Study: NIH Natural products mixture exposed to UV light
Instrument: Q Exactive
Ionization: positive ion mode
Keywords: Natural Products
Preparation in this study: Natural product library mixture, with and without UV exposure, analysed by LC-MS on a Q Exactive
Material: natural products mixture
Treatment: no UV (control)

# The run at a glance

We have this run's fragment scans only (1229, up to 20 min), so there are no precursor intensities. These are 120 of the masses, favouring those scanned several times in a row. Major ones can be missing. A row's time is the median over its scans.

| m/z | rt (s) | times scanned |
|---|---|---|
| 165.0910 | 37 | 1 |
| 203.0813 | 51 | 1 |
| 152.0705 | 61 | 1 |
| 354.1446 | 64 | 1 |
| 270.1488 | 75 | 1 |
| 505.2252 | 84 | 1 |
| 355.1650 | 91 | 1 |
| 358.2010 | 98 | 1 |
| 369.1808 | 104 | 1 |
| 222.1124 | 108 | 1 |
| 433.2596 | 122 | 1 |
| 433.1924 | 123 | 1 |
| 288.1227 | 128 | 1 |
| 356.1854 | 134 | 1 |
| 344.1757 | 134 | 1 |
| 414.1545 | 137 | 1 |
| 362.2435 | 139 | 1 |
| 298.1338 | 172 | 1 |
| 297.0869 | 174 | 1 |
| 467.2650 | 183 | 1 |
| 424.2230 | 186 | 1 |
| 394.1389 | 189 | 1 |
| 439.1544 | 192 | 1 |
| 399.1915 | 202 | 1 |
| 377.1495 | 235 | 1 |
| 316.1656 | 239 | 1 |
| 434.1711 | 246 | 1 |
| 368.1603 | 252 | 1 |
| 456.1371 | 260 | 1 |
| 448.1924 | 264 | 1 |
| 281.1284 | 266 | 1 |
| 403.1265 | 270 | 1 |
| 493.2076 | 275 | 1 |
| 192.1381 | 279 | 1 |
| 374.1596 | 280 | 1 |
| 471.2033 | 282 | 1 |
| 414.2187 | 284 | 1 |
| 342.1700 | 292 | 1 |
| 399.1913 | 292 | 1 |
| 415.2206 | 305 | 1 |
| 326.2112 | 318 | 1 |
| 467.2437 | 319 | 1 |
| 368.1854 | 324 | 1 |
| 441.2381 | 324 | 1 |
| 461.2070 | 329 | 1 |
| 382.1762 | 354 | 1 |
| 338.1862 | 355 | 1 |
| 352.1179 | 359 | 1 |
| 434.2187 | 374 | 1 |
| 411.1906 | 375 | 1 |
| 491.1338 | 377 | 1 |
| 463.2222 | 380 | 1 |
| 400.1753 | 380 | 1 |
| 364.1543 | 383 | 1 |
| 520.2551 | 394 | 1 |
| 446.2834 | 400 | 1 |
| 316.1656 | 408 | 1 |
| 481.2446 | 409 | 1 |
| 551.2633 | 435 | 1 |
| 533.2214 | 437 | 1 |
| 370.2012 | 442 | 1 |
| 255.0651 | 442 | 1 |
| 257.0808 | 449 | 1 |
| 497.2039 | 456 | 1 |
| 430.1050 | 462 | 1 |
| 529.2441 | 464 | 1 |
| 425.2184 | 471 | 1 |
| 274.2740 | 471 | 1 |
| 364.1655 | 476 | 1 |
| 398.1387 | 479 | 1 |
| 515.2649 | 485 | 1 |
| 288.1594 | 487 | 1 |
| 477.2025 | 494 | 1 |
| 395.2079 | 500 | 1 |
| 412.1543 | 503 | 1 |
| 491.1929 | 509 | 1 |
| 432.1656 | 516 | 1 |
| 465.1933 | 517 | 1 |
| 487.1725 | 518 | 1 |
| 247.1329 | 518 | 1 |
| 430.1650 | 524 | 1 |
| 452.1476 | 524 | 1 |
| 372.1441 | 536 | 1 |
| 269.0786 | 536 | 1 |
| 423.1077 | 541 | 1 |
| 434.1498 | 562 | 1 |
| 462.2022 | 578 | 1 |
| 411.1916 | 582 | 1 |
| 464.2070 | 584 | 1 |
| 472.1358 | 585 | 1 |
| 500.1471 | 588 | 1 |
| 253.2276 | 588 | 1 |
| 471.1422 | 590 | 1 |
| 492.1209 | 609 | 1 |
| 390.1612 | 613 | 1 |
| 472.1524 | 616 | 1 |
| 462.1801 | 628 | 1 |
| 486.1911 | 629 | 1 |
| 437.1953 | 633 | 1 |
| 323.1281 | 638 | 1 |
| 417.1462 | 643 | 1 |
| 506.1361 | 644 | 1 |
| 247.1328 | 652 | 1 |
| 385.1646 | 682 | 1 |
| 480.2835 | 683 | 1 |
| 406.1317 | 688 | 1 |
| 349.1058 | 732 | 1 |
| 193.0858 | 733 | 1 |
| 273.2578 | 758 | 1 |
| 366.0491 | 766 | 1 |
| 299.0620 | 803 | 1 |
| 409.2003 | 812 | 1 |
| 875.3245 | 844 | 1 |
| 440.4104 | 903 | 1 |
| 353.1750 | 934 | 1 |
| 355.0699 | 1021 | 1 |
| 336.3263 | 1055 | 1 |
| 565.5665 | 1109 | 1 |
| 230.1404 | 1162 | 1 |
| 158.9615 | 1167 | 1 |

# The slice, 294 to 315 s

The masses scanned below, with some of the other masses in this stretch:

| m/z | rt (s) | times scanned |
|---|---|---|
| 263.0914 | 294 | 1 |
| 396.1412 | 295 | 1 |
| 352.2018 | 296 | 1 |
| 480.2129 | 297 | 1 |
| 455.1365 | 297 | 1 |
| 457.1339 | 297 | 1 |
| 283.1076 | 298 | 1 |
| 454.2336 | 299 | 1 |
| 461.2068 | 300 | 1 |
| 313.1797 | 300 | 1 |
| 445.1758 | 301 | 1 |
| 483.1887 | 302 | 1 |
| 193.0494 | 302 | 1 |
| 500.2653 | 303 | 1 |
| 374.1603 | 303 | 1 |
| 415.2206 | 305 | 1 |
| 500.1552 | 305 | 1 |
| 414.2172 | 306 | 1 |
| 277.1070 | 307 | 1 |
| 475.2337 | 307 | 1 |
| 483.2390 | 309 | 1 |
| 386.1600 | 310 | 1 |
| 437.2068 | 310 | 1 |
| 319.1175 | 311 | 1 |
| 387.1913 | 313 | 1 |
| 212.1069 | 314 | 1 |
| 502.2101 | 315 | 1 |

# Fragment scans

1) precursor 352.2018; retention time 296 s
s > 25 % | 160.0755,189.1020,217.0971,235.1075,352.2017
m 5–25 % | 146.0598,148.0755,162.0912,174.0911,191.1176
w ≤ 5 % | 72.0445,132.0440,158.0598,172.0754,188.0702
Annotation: [M+H]+ of C21H25N3O2; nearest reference CC(C)c1ccc(NC(=O)N2CC3CC(C2)c2cccc(=O)n2C3)cc1, or a close isomer.
Annotated peaks:
  132.0440: C8H6NO+
  146.0598: C9H8NO+
  148.0755: C9H10NO+
  158.0598: C10H8NO+
  160.0755: C10H10NO+
  162.0912: C10H12NO+
  172.0754: C11H10NO+
  174.0911: C11H12NO+
  188.0702: C11H10NO2+
  189.1020: C11H13N2O+
  191.1176: C11H15N2O+
  217.0971: C12H13N2O2+
  352.2017: C21H26N3O2+ precursor

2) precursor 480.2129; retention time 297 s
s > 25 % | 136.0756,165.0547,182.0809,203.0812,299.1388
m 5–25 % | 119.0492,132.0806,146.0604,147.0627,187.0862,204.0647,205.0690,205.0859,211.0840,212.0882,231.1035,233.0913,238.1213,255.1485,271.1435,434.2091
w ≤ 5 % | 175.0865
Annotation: Likely O=C(CCCCCN1C(=O)C2Cc3ccccc3CN2C1=O)NC(Cc1ccc(O)cc1)C(=O)O (C26H29N3O6, [M+H]+). Likely class: Carboxylic acids and derivatives.
Chance of each structure for C26H29N3O6 [M+H]+:
  O=C(CCCCCN1C(=O)C2Cc3ccccc3CN2C1=O)NC(Cc1ccc(O)cc1)C(=O)O 0.82
  not listed 0.18
Annotated peaks:
  119.0492: C8H7O+
  132.0806: C9H10N+
  136.0756: C8H10NO+ tyrosine immonium
  146.0604: C9H8NO+
  165.0547: C9H9O3+ (piece *C(Cc1ccc(O)cc1)C(=O)O)
  175.0865: C10H11N2O+
  182.0809: C9H12NO3+ (piece *NC(Cc1ccc(O)cc1)C(=O)O)
  187.0862: C11H11N2O+
  203.0812: C11H11N2O2+ (piece *N1C(=O)C2Cc3ccccc3CN2C1=O)
  204.0647: C11H10NO3+
  212.0882: C5H14N3O6+
  233.0913: C12H13N2O3+
  255.1485: C16H19N2O+
  271.1435: C16H19N2O2+ (piece *CCCCCN1C(=O)C2Cc3ccccc3CN2C1=O)
  299.1388: C17H19N2O3+ (piece *C(=O)CCCCCN1C(=O)C2Cc3ccccc3CN2C1=O)

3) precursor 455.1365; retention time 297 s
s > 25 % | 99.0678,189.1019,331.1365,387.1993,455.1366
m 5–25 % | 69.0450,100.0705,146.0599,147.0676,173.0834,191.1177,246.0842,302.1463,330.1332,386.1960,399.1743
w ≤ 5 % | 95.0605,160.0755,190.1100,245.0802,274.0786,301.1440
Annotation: Best ion formula, uncertain: C24H24ClN2O5+.
Annotated peaks:
  69.0450: C3H5N2+
  95.0605: C5H7N2+
  146.0599: C9H8NO+
  147.0676: C6H12ClN2+
  160.0755: C10H10NO+
  173.0834: C8H14ClN2+
  189.1019: C11H13N2O+
  191.1177: C11H15N2O+
  245.0802: C14H13O4+
  301.1440: C18H21O4+
  330.1332: C18H20NO5+
  455.1366: C24H24ClN2O5+ precursor

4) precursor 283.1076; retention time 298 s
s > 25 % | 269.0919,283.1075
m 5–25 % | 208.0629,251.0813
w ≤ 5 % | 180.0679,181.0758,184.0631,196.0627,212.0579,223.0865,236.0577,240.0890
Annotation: [M+H]+ of C16H14N2O3; a weak lead is Saphenic acid methyl ester, COC(=O)c1cccc2nc3c(C(C)O)cccc3nc12 or something close to it.
Chance of each structure for C16H14N2O3 [M+H]+:
  Saphenic acid methyl ester, COC(=O)c1cccc2nc3c(C(C)O)cccc3nc12 0.50
  not listed 0.50
Annotated peaks:
  251.0813: C15H11N2O2+
  269.0919: C15H13N2O3+
  283.1075: C16H15N2O3+ precursor

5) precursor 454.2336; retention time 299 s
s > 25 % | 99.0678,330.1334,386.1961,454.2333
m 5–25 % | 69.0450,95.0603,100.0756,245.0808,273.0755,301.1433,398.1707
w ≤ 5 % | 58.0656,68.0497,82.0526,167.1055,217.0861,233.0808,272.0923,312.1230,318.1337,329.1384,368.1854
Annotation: Tentative: 3-{3-[2-({8,8-dimethyl-2-oxo-4-propyl-9H,10H-pyrano[2,3-h]chromen-5-yl}oxy)acetamido]propyl}imidazol-1-ium (C25H31N3O5, [M+H]+), CCCc1cc(=O)oc2c3c(cc(OCC(=O)NCCCn4ccnc4)c12)OC(C)(C)CC3, or a close isomer.
Annotated peaks:
  95.0603: C5H7N2+
  100.0756: C5H10NO+
  217.0861: C13H13O3+
  233.0808: C13H13O4+
  245.0808: C14H13O4+
  272.0923: C15H14NO4+
  273.0755: C15H13O5+
  301.1433: C18H21O4+
  312.1230: C18H18NO4+
  318.1337: C17H20NO5+
  329.1384: C19H21O5+
  330.1334: C18H20NO5+
  386.1961: C22H28NO5+
  398.1707: C21H24N3O5+
  454.2333: C25H32N3O5+ precursor

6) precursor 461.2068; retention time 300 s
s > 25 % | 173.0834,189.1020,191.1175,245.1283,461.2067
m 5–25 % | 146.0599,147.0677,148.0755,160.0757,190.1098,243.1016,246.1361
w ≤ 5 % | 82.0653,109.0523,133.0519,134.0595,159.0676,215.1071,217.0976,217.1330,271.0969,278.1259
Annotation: [M+H]+ of C27H28N2O5; a weak lead is Cc1c(OC(C)C(=O)N2CC3CC(C2)c2cccc(=O)n2C3)ccc2c3c(c(=O)oc12)CCC3 or something close to it.
Chance of each structure for C27H28N2O5 [M+H]+:
  Cc1c(OC(C)C(=O)N2CC3CC(C2)c2cccc(=O)n2C3)ccc2c3c(c(=O)oc12)CCC3 0.31
  CC(Oc1ccc2c3c(c(=O)oc2c1)CCCC3)C(=O)N1CC2CC(C1)c1cccc(=O)n1C2 (in silico) 0.07
  not listed 0.62
Annotated peaks:
  82.0653: C5H8N+
  134.0595: C8H8NO+
  146.0599: C9H8NO+
  147.0677: C9H9NO+•
  148.0755: C9H10NO+
  160.0757: C10H10NO+
  173.0834: C11H11NO+•
  189.1020: C11H13N2O+
  190.1098: C11H14N2O+•
  191.1175: C11H15N2O+
  243.1016: C15H15O3+
  245.1283: C14H17N2O2+
  246.1361: C14H18N2O2+•
  461.2067: C27H29N2O5+ precursor

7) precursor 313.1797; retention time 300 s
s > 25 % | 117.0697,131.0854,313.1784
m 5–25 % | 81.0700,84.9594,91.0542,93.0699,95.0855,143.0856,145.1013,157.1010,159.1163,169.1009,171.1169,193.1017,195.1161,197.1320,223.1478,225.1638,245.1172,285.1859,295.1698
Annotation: The ion is C20H25O3+.
Annotated peaks:
  81.0700: C6H9+
  91.0542: C7H7+
  93.0699: C7H9+
  95.0855: C7H11+
  117.0697: C9H9+
  131.0854: C10H11+
  143.0856: C11H11+
  145.1013: C11H13+
  157.1010: C12H13+
  159.1163: C12H15+
  169.1009: C13H13+
  171.1169: C13H15+
  193.1017: C15H13+
  195.1161: C15H15+
  197.1320: C15H17+
  223.1478: C17H19+
  225.1638: C17H21+
  245.1172: C15H17O3+
  295.1698: C20H23O2+
  313.1784: C20H25O3+ precursor

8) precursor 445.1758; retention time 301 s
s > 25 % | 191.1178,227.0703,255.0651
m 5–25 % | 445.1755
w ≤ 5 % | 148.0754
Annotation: [M+H]+ of C26H24N2O5; probably Cc1coc2cc3oc(=O)c(CC(=O)N4CC5CC(C4)c4cccc(=O)n4C5)c(C)c3cc12 or a near isomer.
Chance of each structure for C26H24N2O5 [M+H]+:
  Cc1coc2cc3oc(=O)c(CC(=O)N4CC5CC(C4)c4cccc(=O)n4C5)c(C)c3cc12 0.23
  not listed 0.77
Annotated peaks:
  191.1178: C11H15N2O+
  227.0703: C14H11O3+
  255.0651: C15H11O4+
  445.1755: C26H25N2O5+ precursor

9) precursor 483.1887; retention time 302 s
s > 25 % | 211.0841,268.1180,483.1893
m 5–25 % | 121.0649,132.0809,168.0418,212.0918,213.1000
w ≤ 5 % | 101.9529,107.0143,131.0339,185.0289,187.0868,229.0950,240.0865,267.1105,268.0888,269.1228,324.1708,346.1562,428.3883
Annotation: Comes out with scan 6, and the two masses fit one molecule, C27H28N2O5, as [M+H]+ there and [M+Na]+ here. [M+Na]+ of C27H28N2O5; a weak lead is Cc1c(OC(C)C(=O)N2CC3CC(C2)c2cccc(=O)n2C3)ccc2c3c(c(=O)oc12)CCC3 or something close to it.
Chance of each structure for C27H28N2O5 [M+Na]+:
  Cc1c(OC(C)C(=O)N2CC3CC(C2)c2cccc(=O)n2C3)ccc2c3c(c(=O)oc12)CCC3 0.13
  CC(Oc1ccc2c3c(c(=O)oc2c1)CCCC3)C(=O)N1CC2CC(C1)c1cccc(=O)n1C2 (in silico) 0.05
  Cc1cc(OC(C)C(=O)N2CC3CC(C2)c2cccc(=O)n2C3)c2c3c(c(=O)oc2c1)CCC3 (in silico) 0.04
  not listed 0.78
Annotated peaks:
  121.0649: C8H9O+
  132.0809: C9H10N+
  168.0418: C9H7NNaO+
  187.0868: C11H11N2O+
  211.0841: C11H12N2NaO+
  212.0918: C10H14NO4+
  213.1000: C11H14N2NaO+
  267.1105: C14H16N2NaO2+
  268.1180: C13H18NO5+
  483.1893: C27H28N2NaO5+ precursor

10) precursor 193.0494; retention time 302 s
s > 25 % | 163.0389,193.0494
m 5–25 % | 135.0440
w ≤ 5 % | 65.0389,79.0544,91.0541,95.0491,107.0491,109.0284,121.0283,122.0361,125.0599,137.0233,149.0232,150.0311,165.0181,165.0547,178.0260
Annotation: The ion is C10H9O4+.
Annotated peaks:
  79.0544: C6H7+
  107.0491: C7H7O+
  109.0284: C6H5O2+
  121.0283: C7H5O2+
  135.0440: C8H7O2+
  137.0233: C7H5O3+
  149.0232: C8H5O3+
  150.0311: C8H6O3+•
  163.0389: C9H7O3+
  178.0260: C9H6O4+•
  193.0494: C10H9O4+ precursor

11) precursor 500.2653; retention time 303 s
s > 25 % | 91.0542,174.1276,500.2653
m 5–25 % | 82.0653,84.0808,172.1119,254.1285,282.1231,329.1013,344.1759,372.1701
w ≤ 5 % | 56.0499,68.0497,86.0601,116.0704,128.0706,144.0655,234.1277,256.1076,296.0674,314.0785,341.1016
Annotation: [M+H]+ of C29H33N5O3; a weak lead is CC(C(=O)NC1CCN(Cc2ccccc2)CC1)N1C(=O)N2CCc3c([nH]c4ccccc34)C2(C)C1=O or something close to it.
Annotated peaks:
  82.0653: C5H8N+
  84.0808: C5H10N+
  86.0601: C4H8NO+
  91.0542: C7H7+
  144.0655: C6H10NO3+
  172.1119: C12H14N+
  174.1276: C12H16N+
  254.1285: C15H16N3O+
  282.1231: C16H16N3O2+
  344.1759: C22H22N3O+
  372.1701: C23H22N3O2+
  500.2653: C29H34N5O3+ precursor

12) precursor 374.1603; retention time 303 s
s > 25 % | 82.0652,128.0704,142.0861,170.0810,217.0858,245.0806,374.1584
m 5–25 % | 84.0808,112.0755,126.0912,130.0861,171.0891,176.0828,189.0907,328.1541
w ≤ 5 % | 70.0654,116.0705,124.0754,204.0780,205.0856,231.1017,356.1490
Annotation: [M+H]+ of C20H23NO6; probably Cc1c(C)c2ccc(OCC(=O)N3CCC(C(=O)O)CC3)c(C)c2oc1=O or a near isomer. Likely class: Coumarins and derivatives.
Annotated peaks:
  70.0654: C4H8N+
  82.0652: C5H8N+
  84.0808: C5H10N+
  112.0755: C6H10NO+
  126.0912: C7H12NO+
  128.0704: C6H10NO2+
  130.0861: C6H12NO2+
  142.0861: C7H12NO2+
  170.0810: C8H12NO3+
  189.0907: C12H13O2+
  217.0858: C13H13O3+
  245.0806: C14H13O4+
  328.1541: C19H22NO4+
  356.1490: C20H22NO5+
  374.1584: C20H24NO6+ precursor

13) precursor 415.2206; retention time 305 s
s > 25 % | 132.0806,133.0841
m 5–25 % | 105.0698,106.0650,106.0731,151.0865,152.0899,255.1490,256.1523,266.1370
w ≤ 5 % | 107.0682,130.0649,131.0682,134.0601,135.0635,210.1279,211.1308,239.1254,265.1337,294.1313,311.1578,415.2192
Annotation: [M+H]+ of C26H27N3O2; probably CC(NC(=O)C(NC(=O)C1Cc2ccccc2CN1)c1ccccc1)c1ccccc1 or a near isomer. What was isolated is the M+1 isotope of that ion.

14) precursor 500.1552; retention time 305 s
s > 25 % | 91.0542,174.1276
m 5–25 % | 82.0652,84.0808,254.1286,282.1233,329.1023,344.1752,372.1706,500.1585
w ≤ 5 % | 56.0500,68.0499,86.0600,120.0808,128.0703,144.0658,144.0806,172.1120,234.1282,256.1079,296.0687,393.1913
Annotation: Small ions: 174.1276 C12H16N+, 91.0542 C7H7+, 84.0808 C5H10N+, 82.0652 C5H8N+. Commonly read as 91.0542 (benzyl or tropylium), though other structures fit.

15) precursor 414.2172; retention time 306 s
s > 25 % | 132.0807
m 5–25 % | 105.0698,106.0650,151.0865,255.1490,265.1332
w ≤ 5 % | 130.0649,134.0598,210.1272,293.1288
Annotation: C26H27N3O2, [M+H]+: CC(NC(=O)C(NC(=O)C1Cc2ccccc2CN1)c1ccccc1)c1ccccc1 or an isomer (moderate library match).
Annotated peaks:
  105.0698: C8H9+
  106.0650: C7H8N+
  130.0649: C9H8N+
  132.0807: C9H10N+
  134.0598: C8H8NO+
  151.0865: C8H11N2O+
  210.1272: C15H16N+
  255.1490: C16H19N2O+
  265.1332: C17H17N2O+

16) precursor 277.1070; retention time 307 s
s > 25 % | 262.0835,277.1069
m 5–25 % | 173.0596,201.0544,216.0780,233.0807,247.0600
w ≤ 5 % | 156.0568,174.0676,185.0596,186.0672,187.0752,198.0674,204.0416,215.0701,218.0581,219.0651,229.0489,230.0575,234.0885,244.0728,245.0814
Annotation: Tentatively COc1cc2cccc(OC)c(=O)c2c(OC)c1OC (C15H16O5, [M+H]+).
Chance of each structure for C15H16O5 [M+H]+:
  COc1cc2cccc(OC)c(=O)c2c(OC)c1OC 0.56
  2-ethyl-6,7,8-trimethoxynaphthalene-1,4-dione, CCC1=CC(=O)c2cc(OC)c(OC)c(OC)c2C1=O 0.06
  not listed 0.38
Annotated peaks:
  173.0596: C11H9O2+
  185.0596: C12H9O2+
  201.0544: C12H9O3+
  215.0701: C13H11O3+
  216.0780: C13H12O3+•
  219.0651: C12H11O4+
  230.0575: C13H10O4+•
  233.0807: C13H13O4+
  234.0885: C13H14O4+•
  247.0600: C13H11O5+
  262.0835: C14H14O5+•
  277.1069: C15H17O5+ precursor

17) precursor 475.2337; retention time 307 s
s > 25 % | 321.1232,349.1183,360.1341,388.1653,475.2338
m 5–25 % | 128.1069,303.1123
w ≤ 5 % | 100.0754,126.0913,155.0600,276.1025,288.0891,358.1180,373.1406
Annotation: Likely formula C27H30N4O4 ([M+H]+, ion C27H31N4O4+). Likely class: Harmala alkaloids.
Annotated peaks:
  128.1069: C7H14NO+
  303.1123: C19H15N2O2+
  321.1232: C19H17N2O3+
  349.1183: C20H17N2O4+
  360.1341: C21H18N3O3+
  388.1653: C23H22N3O3+
  475.2338: C27H31N4O4+ precursor

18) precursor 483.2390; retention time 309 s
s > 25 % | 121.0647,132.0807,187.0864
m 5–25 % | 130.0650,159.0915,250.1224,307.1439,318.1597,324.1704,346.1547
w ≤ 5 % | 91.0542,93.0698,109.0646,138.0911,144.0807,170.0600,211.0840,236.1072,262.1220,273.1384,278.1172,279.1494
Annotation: Best ion formula, uncertain: C29H31N4O3+. This ion alone may not settle the call.
Annotated peaks:
  121.0647: C8H9O+
  130.0650: C9H8N+
  132.0807: C9H10N+
  138.0911: C8H12NO+
  159.0915: C10H11N2+
  187.0864: C11H11N2O+
  250.1224: C17H16NO+
  278.1172: C18H16NO2+
  307.1439: C19H19N2O2+
  318.1597: C20H20N3O+
  324.1704: C19H22N3O2+
  346.1547: C21H20N3O2+

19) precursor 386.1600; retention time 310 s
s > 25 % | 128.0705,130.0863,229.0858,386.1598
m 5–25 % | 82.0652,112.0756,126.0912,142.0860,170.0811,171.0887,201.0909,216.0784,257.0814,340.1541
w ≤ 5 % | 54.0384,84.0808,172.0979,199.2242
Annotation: [M+H]+ of C21H23NO6; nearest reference C1CN(C(=O)COc2ccc3c4c(c(=O)oc3c2C)CCC4)CCC1C(=O)O, or a close isomer.
Annotated peaks:
  112.0756: C6H10NO+
  126.0912: C7H12NO+
  128.0705: C6H10NO2+
  130.0863: C6H12NO2+
  142.0860: C7H12NO2+
  170.0811: C8H12NO3+
  201.0909: C13H13O2+
  216.0784: C13H12O3+•
  229.0858: C14H13O3+
  257.0814: C15H13O4+
  340.1541: C20H22NO4+
  386.1598: C21H24NO6+ precursor

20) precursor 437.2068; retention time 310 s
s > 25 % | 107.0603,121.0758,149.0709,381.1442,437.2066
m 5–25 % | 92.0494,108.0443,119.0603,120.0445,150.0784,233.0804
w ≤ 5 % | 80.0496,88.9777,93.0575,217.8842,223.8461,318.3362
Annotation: [M+H]+ of C25H28N2O5; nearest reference CCCc1cc(=O)oc2c3c(cc(OCC(=O)NCc4ccncc4)c12)OC(C)(C)CC3, or a close isomer.
Annotated peaks:
  107.0603: C6H7N2+
  108.0443: C6H6NO+
  119.0603: C7H7N2+
  120.0445: C7H6NO+
  121.0758: C7H9N2+
  149.0709: C8H9N2O+
  150.0784: C8H10N2O+•
  233.0804: C13H13O4+
  381.1442: C21H21N2O5+
  437.2066: C25H29N2O5+ precursor

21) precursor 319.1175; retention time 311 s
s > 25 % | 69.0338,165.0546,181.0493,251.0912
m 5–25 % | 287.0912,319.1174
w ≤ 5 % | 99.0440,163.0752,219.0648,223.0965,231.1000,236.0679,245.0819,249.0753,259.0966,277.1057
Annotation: Putatively Dechlorogriseofulvin (C17H18O6, [M+H]+): COC1=CC(=O)CC(C)C12Oc1cc(OC)cc(OC)c1C2=O.
Annotated peaks:
  69.0338: C4H5O+
  165.0546: C9H9O3+
  181.0493: C9H9O4+
  219.0648: C12H11O4+
  223.0965: C12H15O4+
  251.0912: C13H15O5+
  259.0966: C15H15O4+
  287.0912: C16H15O5+
  319.1174: C17H19O6+ precursor

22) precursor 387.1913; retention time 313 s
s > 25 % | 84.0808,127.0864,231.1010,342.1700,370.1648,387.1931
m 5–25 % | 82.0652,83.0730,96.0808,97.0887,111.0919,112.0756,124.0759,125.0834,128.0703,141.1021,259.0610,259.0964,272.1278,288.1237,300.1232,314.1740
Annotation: [M+H]+ of C21H26N2O5; probably CCCc1cc(=O)oc2c(C)c(OCC(=O)N3CCC(C(N)=O)CC3)ccc12 or a near isomer. Likely class: Coumarins and derivatives.
Annotated peaks:
  82.0652: C5H8N+
  84.0808: C5H10N+
  96.0808: C6H10N+
  111.0919: C6H11N2+
  112.0756: C6H10NO+
  124.0759: C7H10NO+
  127.0864: C6H11N2O+
  128.0703: C6H10NO2+
  141.1021: C7H13N2O+
  231.1010: C14H15O3+
  259.0964: C15H15O4+
  272.1278: C16H18NO3+
  288.1237: C16H18NO4+
  300.1232: C17H18NO4+
  314.1740: C19H24NO3+
  342.1700: C20H24NO4+
  370.1648: C21H24NO5+
  387.1931: C21H27N2O5+ precursor

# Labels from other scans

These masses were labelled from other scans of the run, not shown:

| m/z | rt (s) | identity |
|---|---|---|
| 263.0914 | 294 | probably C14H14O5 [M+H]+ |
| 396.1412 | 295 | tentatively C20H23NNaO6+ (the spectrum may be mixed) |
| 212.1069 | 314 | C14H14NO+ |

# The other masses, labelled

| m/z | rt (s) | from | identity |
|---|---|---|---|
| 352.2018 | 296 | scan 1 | tentatively CC(C)c1ccc(NC(=O)N2CC3CC(C2)c2cccc(=O)n2C3)cc1 or an isomer, C21H25N3O2 [M+H]+ |
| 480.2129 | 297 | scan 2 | likely O=C(CCCCCN1C(=O)C2Cc3ccccc3CN2C1=O)NC(Cc1ccc(O)cc1)C(=O)O, C26H29N3O6 [M+H]+ |
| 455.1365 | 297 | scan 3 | tentatively C24H24ClN2O5+ |
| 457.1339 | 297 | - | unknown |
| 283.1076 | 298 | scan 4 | tentatively Saphenic acid methyl ester or an isomer, C16H14N2O3 [M+H]+ |
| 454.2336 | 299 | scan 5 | tentatively 3-{3-[2-({8,8-dimethyl-2-oxo-4-propyl-9H,10H-pyrano[2,3-h]chromen-5-yl}oxy)acetamido]propyl}imidazol-1-ium or an isomer, C25H31N3O5 [M+H]+ |
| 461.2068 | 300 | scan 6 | tentatively Cc1c(OC(C)C(=O)N2CC3CC(C2)c2cccc(=O)n2C3)ccc2c3c(c(=O)oc12)CCC3 or an isomer, C27H28N2O5 [M+H]+ |
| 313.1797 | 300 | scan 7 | C20H25O3+ |
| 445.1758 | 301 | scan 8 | likely Cc1coc2cc3oc(=O)c(CC(=O)N4CC5CC(C4)c4cccc(=O)n4C5)c(C)c3cc12 or an isomer, C26H24N2O5 [M+H]+ |
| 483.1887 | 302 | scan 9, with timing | probably [M+Na]+ of the molecule that gives 461.2068 (C27H28N2O5) |
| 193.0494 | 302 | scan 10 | C10H9O4+ |
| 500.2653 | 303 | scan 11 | tentatively CC(C(=O)NC1CCN(Cc2ccccc2)CC1)N1C(=O)N2CCc3c([nH]c4ccccc34)C2(C)C1=O or an isomer, C29H33N5O3 [M+H]+ |
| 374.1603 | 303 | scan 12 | likely Cc1c(C)c2ccc(OCC(=O)N3CCC(C(=O)O)CC3)c(C)c2oc1=O or an isomer, C20H23NO6 [M+H]+ |
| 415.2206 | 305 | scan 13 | perhaps an isotope peak of C26H28N3O2+ |
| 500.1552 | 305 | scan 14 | unknown |
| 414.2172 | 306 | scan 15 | tentatively CC(NC(=O)C(NC(=O)C1Cc2ccccc2CN1)c1ccccc1)c1ccccc1 or an isomer, C26H27N3O2 [M+H]+ |
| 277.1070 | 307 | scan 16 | tentatively COc1cc2cccc(OC)c(=O)c2c(OC)c1OC, C15H16O5 [M+H]+ |
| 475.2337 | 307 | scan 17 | probably C27H30N4O4 [M+H]+ |
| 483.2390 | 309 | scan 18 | tentatively C29H31N4O3+ |
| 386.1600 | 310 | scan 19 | tentatively Cc1c(OCC(=O)N2CCC(C(=O)O)CC2)ccc2c3c(c(=O)oc12)CCC3 or an isomer, C21H23NO6 [M+H]+ |
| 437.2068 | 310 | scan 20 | tentatively CCCc1cc(=O)oc2c3c(cc(OCC(=O)NCc4ccncc4)c12)OC(C)(C)CC3 or an isomer, C25H28N2O5 [M+H]+ |
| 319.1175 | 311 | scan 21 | putatively Dechlorogriseofulvin, C17H18O6 [M+H]+ |
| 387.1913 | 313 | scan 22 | likely CCCc1cc(=O)oc2c(C)c(OCC(=O)N3CCC(C(N)=O)CC3)ccc12 or an isomer, C21H26N2O5 [M+H]+ |
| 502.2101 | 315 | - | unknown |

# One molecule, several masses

- At 300 s, 2 masses probably come from one molecule, tentatively Cc1c(OC(C)C(=O)N2CC3CC(C2)c2cccc(=O)n2C3)ccc2c3c(c(=O)oc12)CCC3 or an isomer (C27H28N2O5): 461.2068 [M+H]+ and 483.1887 [M+Na]+.